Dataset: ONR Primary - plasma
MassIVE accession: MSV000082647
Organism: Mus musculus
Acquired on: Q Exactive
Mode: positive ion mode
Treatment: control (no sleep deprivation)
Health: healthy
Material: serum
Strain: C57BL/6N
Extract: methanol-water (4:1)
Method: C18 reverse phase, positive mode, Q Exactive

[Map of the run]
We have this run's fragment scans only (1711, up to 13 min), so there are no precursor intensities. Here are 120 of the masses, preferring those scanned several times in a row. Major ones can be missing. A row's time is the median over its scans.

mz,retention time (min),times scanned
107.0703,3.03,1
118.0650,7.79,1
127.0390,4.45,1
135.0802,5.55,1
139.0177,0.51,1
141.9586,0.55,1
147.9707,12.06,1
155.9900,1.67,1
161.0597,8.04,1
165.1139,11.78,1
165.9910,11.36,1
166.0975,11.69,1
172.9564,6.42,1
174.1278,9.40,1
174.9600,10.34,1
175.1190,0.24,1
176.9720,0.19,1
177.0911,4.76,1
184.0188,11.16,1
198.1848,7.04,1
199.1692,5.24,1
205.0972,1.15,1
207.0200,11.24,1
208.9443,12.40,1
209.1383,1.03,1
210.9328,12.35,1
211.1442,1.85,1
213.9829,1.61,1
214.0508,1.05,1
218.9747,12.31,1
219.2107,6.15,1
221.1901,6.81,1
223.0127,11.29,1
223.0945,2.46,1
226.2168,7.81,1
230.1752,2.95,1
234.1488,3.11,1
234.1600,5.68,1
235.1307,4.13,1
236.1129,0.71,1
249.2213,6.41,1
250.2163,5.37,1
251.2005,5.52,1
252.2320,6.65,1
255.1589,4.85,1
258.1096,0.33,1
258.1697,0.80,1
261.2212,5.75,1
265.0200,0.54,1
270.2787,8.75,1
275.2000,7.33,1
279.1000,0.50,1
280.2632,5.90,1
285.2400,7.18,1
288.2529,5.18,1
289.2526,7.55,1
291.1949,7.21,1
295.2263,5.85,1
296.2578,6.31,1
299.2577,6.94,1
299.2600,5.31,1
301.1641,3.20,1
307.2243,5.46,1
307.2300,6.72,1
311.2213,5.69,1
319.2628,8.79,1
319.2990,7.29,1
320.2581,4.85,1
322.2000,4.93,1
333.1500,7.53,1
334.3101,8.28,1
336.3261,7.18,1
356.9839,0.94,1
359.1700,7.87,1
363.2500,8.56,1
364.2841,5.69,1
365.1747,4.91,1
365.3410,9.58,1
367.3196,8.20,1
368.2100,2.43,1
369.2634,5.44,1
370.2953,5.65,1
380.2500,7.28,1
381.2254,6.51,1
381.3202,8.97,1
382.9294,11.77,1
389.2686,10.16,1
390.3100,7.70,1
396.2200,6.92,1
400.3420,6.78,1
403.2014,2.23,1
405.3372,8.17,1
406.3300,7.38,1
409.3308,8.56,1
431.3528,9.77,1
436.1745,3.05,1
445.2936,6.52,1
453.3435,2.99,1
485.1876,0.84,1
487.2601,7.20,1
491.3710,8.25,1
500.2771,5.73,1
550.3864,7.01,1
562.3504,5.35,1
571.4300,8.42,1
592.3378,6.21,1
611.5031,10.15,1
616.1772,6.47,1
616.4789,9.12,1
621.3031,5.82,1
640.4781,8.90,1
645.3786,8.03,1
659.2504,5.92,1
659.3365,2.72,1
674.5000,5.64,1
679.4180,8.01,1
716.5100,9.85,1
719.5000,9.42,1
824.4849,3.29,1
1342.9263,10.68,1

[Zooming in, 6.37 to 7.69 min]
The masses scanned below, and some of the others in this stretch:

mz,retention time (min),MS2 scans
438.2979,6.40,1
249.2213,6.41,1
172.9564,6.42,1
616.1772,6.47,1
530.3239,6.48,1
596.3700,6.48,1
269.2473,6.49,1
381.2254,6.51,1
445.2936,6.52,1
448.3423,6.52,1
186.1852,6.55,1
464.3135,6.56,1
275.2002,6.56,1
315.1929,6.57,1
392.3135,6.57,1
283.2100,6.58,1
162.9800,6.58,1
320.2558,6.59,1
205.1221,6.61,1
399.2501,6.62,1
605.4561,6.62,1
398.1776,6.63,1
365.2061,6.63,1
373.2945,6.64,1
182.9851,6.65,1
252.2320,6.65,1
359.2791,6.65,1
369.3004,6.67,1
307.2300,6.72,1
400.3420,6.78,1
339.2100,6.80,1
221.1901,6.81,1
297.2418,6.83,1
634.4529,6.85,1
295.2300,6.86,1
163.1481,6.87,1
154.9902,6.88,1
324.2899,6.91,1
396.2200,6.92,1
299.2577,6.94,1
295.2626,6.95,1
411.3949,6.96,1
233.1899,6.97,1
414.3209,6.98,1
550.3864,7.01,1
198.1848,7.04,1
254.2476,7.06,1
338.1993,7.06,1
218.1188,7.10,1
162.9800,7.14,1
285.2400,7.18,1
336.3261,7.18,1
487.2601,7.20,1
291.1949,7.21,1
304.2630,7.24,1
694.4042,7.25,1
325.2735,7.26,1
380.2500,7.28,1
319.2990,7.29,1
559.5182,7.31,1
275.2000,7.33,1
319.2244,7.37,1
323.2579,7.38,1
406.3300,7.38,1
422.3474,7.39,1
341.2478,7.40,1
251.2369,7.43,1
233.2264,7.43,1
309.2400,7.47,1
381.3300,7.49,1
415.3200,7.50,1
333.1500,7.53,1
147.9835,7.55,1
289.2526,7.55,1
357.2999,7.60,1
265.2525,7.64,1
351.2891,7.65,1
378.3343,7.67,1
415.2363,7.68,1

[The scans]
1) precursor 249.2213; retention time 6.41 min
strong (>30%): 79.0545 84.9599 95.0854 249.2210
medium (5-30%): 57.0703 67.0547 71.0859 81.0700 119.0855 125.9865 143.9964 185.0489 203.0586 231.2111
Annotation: Composition C17H29O+; not identified further.
Peaks: 57.0703 C4H9+ (loss of C13H20O) | 67.0547 C5H7+ (loss of C12H22O) | 71.0859 C5H11+ (loss of C12H18O) | 79.0545 C6H7+ (loss of C11H22O) | 81.0700 C6H9+ (loss of C11H20O) | 95.0854 C7H11+ (loss of C10H18O) | 119.0855 C9H11+ (loss of C8H18O) | 231.2111 C17H27+ (loss of H2O) | 249.2210 C17H29O+ precursor

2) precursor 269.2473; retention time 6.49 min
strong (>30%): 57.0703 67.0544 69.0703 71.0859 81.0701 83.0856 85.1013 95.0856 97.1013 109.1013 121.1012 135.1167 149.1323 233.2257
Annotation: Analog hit: FA 14:1 | [M+H]+ | delta +42.0470 | +C3H6. 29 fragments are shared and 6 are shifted. So [M+H]+ of C17H32O2. Most simply C3H6 more (longer chain), position undetermined. The link is tentative.
Peaks: 57.0703 C4H9+ | 67.0544 C5H7+ | 69.0703 C5H9+ | 71.0859 C5H11+ (loss of C12H22O2) | 81.0701 C6H9+ (loss of C11H24O2) | 83.0856 C6H11+ (loss of C11H22O2) | 85.1013 C6H13+ (loss of C11H20O2) | 95.0856 C7H11+ (loss of C10H22O2) | 97.1013 C7H13+ (loss of C10H20O2) | 109.1013 C8H13+ (loss of C9H20O2) | 121.1012 C9H13+ | 135.1167 C10H15+ | 233.2257 C17H29+ (loss of 2 H2O)

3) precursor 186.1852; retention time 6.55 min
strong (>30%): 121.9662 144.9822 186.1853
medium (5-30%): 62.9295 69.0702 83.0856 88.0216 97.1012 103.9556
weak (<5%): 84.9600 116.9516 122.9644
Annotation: Best ion formula, uncertain: C11H24NO+. The call may need more than this one scan. Much of the strong signal is not assigned to this ion.

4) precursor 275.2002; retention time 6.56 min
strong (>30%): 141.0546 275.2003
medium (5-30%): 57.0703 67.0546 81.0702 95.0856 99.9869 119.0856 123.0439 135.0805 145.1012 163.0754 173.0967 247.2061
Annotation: Best ion formula, uncertain: C18H27O2+.
Peaks: 57.0703 C4H9+ | 67.0546 C5H7+ | 81.0702 C6H9+ (loss of C12H18O2) | 95.0856 C7H11+ (loss of C11H16O2) | 119.0856 C9H11+ (loss of C9H16O2) | 123.0439 C7H7O2+ (loss of C11H20) | 135.0805 C9H11O+ (loss of C9H16O) | 145.1012 C11H13+ (loss of C7H14O2) | 163.0754 C10H11O2+ (loss of C8H16) | 173.0967 C12H13O+ (loss of C6H14O) | 247.2061 C17H27O+ (loss of CO) | 275.2003 C18H27O2+ precursor

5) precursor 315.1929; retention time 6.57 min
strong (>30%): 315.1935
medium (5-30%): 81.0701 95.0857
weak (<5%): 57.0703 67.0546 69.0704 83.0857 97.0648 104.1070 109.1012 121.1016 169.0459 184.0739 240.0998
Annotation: Fragments with one fitting formula: 121.1016 C9H13+, 109.1012 C8H13+, 104.1070 C5H14NO+, 97.0648 C6H9O+, 95.0857 C7H11+, 83.0857 C6H11+, 81.0701 C6H9+, 69.0704 C5H9+, 67.0546 C5H7+, 57.0703 C4H9+. Commonly read as 104.1070 (choline), though other structures fit. No formula scored well. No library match.

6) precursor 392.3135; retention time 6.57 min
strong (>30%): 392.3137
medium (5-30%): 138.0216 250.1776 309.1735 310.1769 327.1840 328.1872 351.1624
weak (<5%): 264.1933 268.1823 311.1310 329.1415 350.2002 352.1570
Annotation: Composition C22H43NNaO3+; not identified further. This ion alone may not settle the call.

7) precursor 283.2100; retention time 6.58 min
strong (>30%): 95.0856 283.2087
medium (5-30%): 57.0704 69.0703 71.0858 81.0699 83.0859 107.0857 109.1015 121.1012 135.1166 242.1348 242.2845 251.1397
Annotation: Fragments with one fitting formula: 135.1166 C10H15+, 121.1012 C9H13+, 109.1015 C8H13+, 107.0857 C8H11+, 95.0856 C7H11+, 83.0859 C6H11+, 81.0699 C6H9+, 71.0858 C5H11+, 69.0703 C5H9+, 57.0704 C4H9+. No formula scored well. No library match.

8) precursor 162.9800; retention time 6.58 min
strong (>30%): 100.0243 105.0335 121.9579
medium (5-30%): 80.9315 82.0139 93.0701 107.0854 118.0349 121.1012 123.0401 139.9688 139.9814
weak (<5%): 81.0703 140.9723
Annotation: No formula scored well. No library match.

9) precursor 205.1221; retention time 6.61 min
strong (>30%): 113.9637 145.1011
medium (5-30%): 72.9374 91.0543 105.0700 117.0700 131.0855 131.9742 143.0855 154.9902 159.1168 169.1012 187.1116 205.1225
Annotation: Composition C13H17O2+; not identified further. Much of the strong signal is not assigned to this ion.

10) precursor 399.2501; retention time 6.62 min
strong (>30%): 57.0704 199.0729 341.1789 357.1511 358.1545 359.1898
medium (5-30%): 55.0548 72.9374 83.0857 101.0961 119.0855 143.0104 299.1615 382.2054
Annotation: [M+H]+ of C18H39O7P; best candidate, uncertain: Tri(butoxyethyl)phosphate, CCCCOCCOP(=O)(OCCOCCCC)OCCOCCCC.

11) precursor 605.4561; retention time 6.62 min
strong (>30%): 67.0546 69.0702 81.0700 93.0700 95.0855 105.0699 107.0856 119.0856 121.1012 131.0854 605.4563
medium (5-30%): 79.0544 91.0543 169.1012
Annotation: Best ion formula, uncertain: C40H61O4+.
Peaks: 67.0546 C5H7+ | 69.0702 C5H9+ | 79.0544 C6H7+ | 81.0700 C6H9+ | 91.0543 C7H7+ | 93.0700 C7H9+ | 95.0855 C7H11+ | 105.0699 C8H9+ | 107.0856 C8H11+ | 119.0856 C9H11+ | 121.1012 C9H13+ | 131.0854 C10H11+ | 169.1012 C13H13+ | 605.4563 C40H61O4+ precursor

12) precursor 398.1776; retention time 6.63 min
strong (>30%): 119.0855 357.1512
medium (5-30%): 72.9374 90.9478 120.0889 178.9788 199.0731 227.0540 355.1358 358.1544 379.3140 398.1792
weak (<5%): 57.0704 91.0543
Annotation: Reads as iron adduct ion (FeC16H38O5S+).

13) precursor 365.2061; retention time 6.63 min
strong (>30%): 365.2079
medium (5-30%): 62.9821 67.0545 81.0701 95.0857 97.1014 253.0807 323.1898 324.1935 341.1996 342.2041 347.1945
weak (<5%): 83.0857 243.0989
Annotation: Fragments with one fitting formula: 97.1014 C7H13+, 95.0857 C7H11+, 83.0857 C6H11+, 81.0701 C6H9+, 67.0545 C5H7+. No formula scored well. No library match.

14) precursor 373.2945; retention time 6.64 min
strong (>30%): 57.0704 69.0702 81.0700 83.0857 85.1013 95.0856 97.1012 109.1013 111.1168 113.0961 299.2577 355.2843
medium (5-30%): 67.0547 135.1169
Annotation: Likely the lipid MG 18:1;O (C21H40O5, [M+H]+).
Peaks: 57.0704 C4H9+ | 67.0547 C5H7+ | 69.0702 C5H9+ | 81.0700 C6H9+ | 83.0857 C6H11+ | 85.1013 C6H13+ | 95.0856 C7H11+ | 97.1012 C7H13+ | 109.1013 C8H13+ | 111.1168 C8H15+ | 113.0961 C7H13O+ | 135.1169 C10H15+ | 299.2577 C18H35O3+ (loss of C3H6O2) | 355.2843 C21H39O4+ (loss of H2O)

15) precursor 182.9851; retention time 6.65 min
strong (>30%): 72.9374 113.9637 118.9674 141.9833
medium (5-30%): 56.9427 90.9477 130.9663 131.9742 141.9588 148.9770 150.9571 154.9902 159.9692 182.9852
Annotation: Likely inorganic or metal-containing ion.

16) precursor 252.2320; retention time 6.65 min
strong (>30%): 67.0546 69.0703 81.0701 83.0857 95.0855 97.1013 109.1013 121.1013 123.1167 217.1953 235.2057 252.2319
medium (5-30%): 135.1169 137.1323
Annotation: A weak lead: FA 16:2 amide, C16H29NO, [M+H]+.
Peaks: 67.0546 C5H7+ (loss of C11H23NO) | 69.0703 C5H9+ (loss of C11H21NO) | 81.0701 C6H9+ (loss of C10H21NO) | 83.0857 C6H11+ (loss of C10H19NO) | 95.0855 C7H11+ (loss of C9H19NO) | 97.1013 C7H13+ (loss of C9H17NO) | 109.1013 C8H13+ (loss of C8H17NO) | 121.1013 C9H13+ (loss of C7H17NO) | 123.1167 C9H15+ (loss of C7H15NO) | 135.1169 C10H15+ (loss of C6H15NO) | 137.1323 C10H17+ (loss of C6H13NO) | 217.1953 C16H25+ (loss of H2O + NH3) | 235.2057 C16H27O+ (loss of NH3) | 252.2319 C16H30NO+ precursor

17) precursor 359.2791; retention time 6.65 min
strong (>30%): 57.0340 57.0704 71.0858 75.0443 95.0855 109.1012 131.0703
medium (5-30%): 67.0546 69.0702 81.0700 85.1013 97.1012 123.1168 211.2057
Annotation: Composition C20H39O5+; not identified further.
Ranked candidates: [3-(2,3-dihydroxypropoxy)-2-hydroxypropyl] tetradecanoate, CCCCCCCCCCCCCC(=O)OCC(O)COCC(O)CO as [M+H-H2O]+, p=27% | CCCCCCCCCCCCCC(=O)OC(CO)COCC(O)CO as [M+H-H2O]+, p=6% | 2,3-dihydroxypropyl 2-tetradecyloxirane-2-carboxylate, CCCCCCCCCCCCCCC1(C(=O)OCC(O)CO)CO1 as [M+H]+, p=4% | not listed, p=63%
Peaks: 57.0340 C3H5O+ | 57.0704 C4H9+ | 67.0546 C5H7+ | 69.0702 C5H9+ | 71.0858 C5H11+ | 75.0443 C3H7O2+ | 81.0700 C6H9+ | 85.1013 C6H13+ | 95.0855 C7H11+ | 97.1012 C7H13+ | 109.1012 C8H13+ | 123.1168 C9H15+ | 131.0703 C6H11O3+ | 211.2057 C14H27O+ (loss of C6H12O4)

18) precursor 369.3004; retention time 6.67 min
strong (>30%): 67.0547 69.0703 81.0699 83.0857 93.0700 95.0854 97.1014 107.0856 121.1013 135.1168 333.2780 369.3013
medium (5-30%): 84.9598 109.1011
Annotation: Composition C22H41O4+; not identified further.
Peaks: 67.0547 C5H7+ | 69.0703 C5H9+ | 81.0699 C6H9+ | 83.0857 C6H11+ | 93.0700 C7H9+ | 95.0854 C7H11+ | 97.1014 C7H13+ | 107.0856 C8H11+ | 109.1011 C8H13+ | 121.1013 C9H13+ | 135.1168 C10H15+ | 333.2780 C22H37O2+ (loss of 2 H2O) | 369.3013 C22H41O4+ precursor

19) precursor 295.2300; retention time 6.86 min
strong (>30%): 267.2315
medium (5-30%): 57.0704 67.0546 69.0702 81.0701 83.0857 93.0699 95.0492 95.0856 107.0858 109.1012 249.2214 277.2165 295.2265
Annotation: Fragments with one fitting formula: 95.0856 C7H11+, 95.0492 C6H7O+, 93.0699 C7H9+, 83.0857 C6H11+, 81.0701 C6H9+, 69.0702 C5H9+, 67.0546 C5H7+, 57.0704 C4H9+. No formula scored well. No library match.

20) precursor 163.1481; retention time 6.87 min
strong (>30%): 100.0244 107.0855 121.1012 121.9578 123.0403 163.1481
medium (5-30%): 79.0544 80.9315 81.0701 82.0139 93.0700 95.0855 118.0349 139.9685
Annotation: Composition C12H19+; not identified further. This scan alone may not settle the call. Much of the strong signal is not assigned to this ion.

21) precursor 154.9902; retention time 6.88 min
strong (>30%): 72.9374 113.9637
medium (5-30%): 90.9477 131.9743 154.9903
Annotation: Likely inorganic or metal-containing ion.

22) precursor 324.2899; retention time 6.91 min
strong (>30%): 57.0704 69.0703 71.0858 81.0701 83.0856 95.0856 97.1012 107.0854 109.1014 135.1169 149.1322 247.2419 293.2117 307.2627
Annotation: Composition C20H38NO2+; not identified further.
Peaks: 57.0704 C4H9+ | 69.0703 C5H9+ | 71.0858 C5H11+ | 81.0701 C6H9+ | 83.0856 C6H11+ | 95.0856 C7H11+ | 97.1012 C7H13+ | 107.0854 C8H11+ | 109.1014 C8H13+ | 135.1169 C10H15+ (loss of C10H23NO2) | 149.1322 C11H17+ (loss of C9H21NO2) | 247.2419 C18H31+ (loss of C2H7NO2) | 307.2627 C20H35O2+ (loss of NH3)

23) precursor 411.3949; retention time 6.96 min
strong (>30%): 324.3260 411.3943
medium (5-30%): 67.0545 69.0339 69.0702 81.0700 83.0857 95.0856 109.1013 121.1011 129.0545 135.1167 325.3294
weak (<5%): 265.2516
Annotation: Ranked ion formulas (unconfirmed): C25H51N2O2+ 0.52. If right, neutral C25H50N2O2, [M+H]+. If C25H51N2O2+: assigned product ions: 324.3260 C21H42NO+, 135.1167 C10H15+, 121.1011 C9H13+, 109.1013 C8H13+, 95.0856 C7H11+, 83.0857 C6H11+, 81.0700 C6H9+, 69.0702 C5H9+, 69.0339 C4H5O+, 67.0545 C5H7+. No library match.

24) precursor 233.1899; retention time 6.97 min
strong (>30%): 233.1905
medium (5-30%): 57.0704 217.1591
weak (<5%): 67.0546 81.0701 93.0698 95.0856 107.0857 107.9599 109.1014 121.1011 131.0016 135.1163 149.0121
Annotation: Composition C16H25O+; not identified further.
Ranked candidates for C16H24O [M+H]+: 1-(2,6,6-Trimethyl-2-cyclohexen-1-yl)-1,6-heptadien-3-one, C=CCCC(=O)C=CC1C(C)=CCCC1(C)C, p=7% | 2,6-ditert-butyl-4-ethenylphenol, C=Cc1cc(C(C)(C)C)c(O)c(C(C)(C)C)c1, p=5% | not listed, p=88%
Peaks: 57.0704 C4H9+ (loss of C12H16O) | 67.0546 C5H7+ (loss of C11H18O) | 81.0701 C6H9+ (loss of C10H16O) | 93.0698 C7H9+ (loss of C9H16O) | 95.0856 C7H11+ (loss of C9H14O) | 107.0857 C8H11+ (loss of C8H14O) | 109.1014 C8H13+ (loss of C8H12O) | 121.1011 C9H13+ (loss of C7H12O) | 135.1163 C10H15+ (loss of C6H10O) | 217.1591 C15H21O+ (loss of CH4) | 233.1905 C16H25O+ precursor

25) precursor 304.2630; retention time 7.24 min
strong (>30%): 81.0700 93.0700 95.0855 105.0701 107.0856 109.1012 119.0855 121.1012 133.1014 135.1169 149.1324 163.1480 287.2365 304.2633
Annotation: Composition C20H34NO+; not identified further. Likely class: Fatty Acyls.
Peaks: 81.0700 C6H9+ | 93.0700 C7H9+ | 95.0855 C7H11+ | 105.0701 C8H9+ (loss of C12H25NO) | 107.0856 C8H11+ (loss of C12H23NO) | 109.1012 C8H13+ (loss of C12H21NO) | 119.0855 C9H11+ (loss of C11H23NO) | 121.1012 C9H13+ (loss of C11H21NO) | 133.1014 C10H13+ (loss of C10H21NO) | 135.1169 C10H15+ (loss of C10H19NO) | 149.1324 C11H17+ (loss of C9H17NO) | 163.1480 C12H19+ (loss of C8H15NO) | 287.2365 C20H31O+ (loss of NH3) | 304.2633 C20H34NO+ precursor

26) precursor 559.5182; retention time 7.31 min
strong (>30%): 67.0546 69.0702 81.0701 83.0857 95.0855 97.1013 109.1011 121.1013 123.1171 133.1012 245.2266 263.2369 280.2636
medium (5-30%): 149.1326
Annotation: Composition C36H67N2O2+; not identified further.
Peaks: 67.0546 C5H7+ | 69.0702 C5H9+ | 81.0701 C6H9+ | 83.0857 C6H11+ | 95.0855 C7H11+ | 97.1013 C7H13+ | 109.1011 C8H13+ | 121.1013 C9H13+ | 123.1171 C9H15+ | 133.1012 C10H13+ | 149.1326 C11H17+ | 245.2266 C18H29+ | 263.2369 C18H31O+ | 280.2636 C18H34NO+

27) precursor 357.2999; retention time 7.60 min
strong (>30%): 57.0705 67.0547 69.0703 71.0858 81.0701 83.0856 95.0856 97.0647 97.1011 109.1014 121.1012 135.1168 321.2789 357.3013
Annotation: C21H41O4+; most likely C21H40O4 as [M+H]+. No structure assigned.
Ranked candidates for C21H40O4 [M+H]+: Japanic acid, O=C(O)CCCCCCCCCCCCCCCCCCCC(=O)O, p=46% | not listed, p=54%
Peaks: 57.0705 C4H9+ | 67.0547 C5H7+ | 69.0703 C5H9+ | 71.0858 C5H11+ | 81.0701 C6H9+ | 83.0856 C6H11+ | 95.0856 C7H11+ | 97.0647 C6H9O+ | 97.1011 C7H13+ | 109.1014 C8H13+ | 121.1012 C9H13+ | 135.1168 C10H15+ | 321.2789 C21H37O2+ (loss of 2 H2O) | 357.3013 C21H41O4+ precursor

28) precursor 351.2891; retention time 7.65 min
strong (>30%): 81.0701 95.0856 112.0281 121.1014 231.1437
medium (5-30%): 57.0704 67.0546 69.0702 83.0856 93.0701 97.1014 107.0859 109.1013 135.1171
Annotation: Composition C22H39O3+; not identified further.
Peaks: 57.0704 C4H9+ | 67.0546 C5H7+ | 69.0702 C5H9+ | 81.0701 C6H9+ | 83.0856 C6H11+ | 93.0701 C7H9+ | 95.0856 C7H11+ | 97.1014 C7H13+ | 107.0859 C8H11+ | 109.1013 C8H13+ | 121.1014 C9H13+ | 135.1171 C10H15+

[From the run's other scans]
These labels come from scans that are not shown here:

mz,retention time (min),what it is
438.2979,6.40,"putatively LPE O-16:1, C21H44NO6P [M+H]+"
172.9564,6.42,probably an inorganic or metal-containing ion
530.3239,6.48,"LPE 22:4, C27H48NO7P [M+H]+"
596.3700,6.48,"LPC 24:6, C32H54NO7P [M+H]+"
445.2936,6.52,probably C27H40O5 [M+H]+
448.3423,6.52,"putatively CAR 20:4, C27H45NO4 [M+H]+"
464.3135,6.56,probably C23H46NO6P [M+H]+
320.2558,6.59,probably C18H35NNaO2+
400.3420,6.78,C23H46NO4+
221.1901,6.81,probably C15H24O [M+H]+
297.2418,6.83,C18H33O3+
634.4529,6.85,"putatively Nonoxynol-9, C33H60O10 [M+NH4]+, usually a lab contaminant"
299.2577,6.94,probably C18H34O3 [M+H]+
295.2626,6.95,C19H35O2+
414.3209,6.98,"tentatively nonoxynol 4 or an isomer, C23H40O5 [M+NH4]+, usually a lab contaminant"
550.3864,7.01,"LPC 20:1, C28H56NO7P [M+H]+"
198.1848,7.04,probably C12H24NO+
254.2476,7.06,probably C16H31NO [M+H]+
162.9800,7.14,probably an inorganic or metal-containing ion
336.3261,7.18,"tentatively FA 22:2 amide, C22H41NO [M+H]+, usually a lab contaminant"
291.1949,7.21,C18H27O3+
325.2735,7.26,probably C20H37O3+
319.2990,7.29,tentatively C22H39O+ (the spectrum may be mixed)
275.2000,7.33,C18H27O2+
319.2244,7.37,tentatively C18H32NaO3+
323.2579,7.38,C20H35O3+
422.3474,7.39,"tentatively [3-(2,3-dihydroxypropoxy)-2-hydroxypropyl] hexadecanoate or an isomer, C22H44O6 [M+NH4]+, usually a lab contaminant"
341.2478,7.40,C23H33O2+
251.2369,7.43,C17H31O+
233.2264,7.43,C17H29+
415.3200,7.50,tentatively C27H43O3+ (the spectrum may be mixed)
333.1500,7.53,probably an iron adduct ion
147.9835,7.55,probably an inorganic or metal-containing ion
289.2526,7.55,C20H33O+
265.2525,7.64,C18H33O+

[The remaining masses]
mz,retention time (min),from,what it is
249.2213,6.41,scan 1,C17H29O+
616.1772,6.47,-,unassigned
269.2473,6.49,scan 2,probably C17H32O2 [M+H]+
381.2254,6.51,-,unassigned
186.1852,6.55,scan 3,tentatively C11H24NO+ (the spectrum may be mixed)
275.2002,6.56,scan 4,tentatively C18H27O2+
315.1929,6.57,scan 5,unassigned
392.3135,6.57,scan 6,probably C22H43NNaO3+
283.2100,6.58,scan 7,unassigned
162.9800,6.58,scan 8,unassigned
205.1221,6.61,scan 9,probably C13H17O2+ (the spectrum may be mixed)
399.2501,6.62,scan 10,"tentatively Tri(butoxyethyl)phosphate, C18H39O7P [M+H]+, usually a lab contaminant"
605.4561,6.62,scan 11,tentatively C40H61O4+
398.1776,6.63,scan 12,probably an iron adduct ion
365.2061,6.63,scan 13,unassigned
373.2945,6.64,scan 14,"likely MG 18:1;O, C21H40O5 [M+H]+"
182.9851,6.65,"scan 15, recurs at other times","probably an inorganic or metal-containing ion (perhaps background, or a peak's tail)"
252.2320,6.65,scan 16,"tentatively FA 16:2 amide, C16H29NO [M+H]+"
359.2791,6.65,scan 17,C20H39O5+
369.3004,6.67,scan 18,C22H41O4+
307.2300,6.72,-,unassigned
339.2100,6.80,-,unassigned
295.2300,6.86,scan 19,unassigned
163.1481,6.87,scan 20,probably C12H19+ (the spectrum may be mixed)
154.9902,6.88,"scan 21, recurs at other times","probably an inorganic or metal-containing ion (perhaps background, or a peak's tail)"
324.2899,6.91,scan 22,C20H38NO2+
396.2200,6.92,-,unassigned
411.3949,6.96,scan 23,unassigned
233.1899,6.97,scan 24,C16H25O+
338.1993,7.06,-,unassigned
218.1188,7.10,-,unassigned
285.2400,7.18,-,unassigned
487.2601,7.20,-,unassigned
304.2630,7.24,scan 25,C20H34NO+
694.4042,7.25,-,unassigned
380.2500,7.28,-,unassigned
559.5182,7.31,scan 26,C36H67N2O2+
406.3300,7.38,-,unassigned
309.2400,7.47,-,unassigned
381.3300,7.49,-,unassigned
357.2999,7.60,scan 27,probably C21H40O4 [M+H]+
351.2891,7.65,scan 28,C22H39O3+
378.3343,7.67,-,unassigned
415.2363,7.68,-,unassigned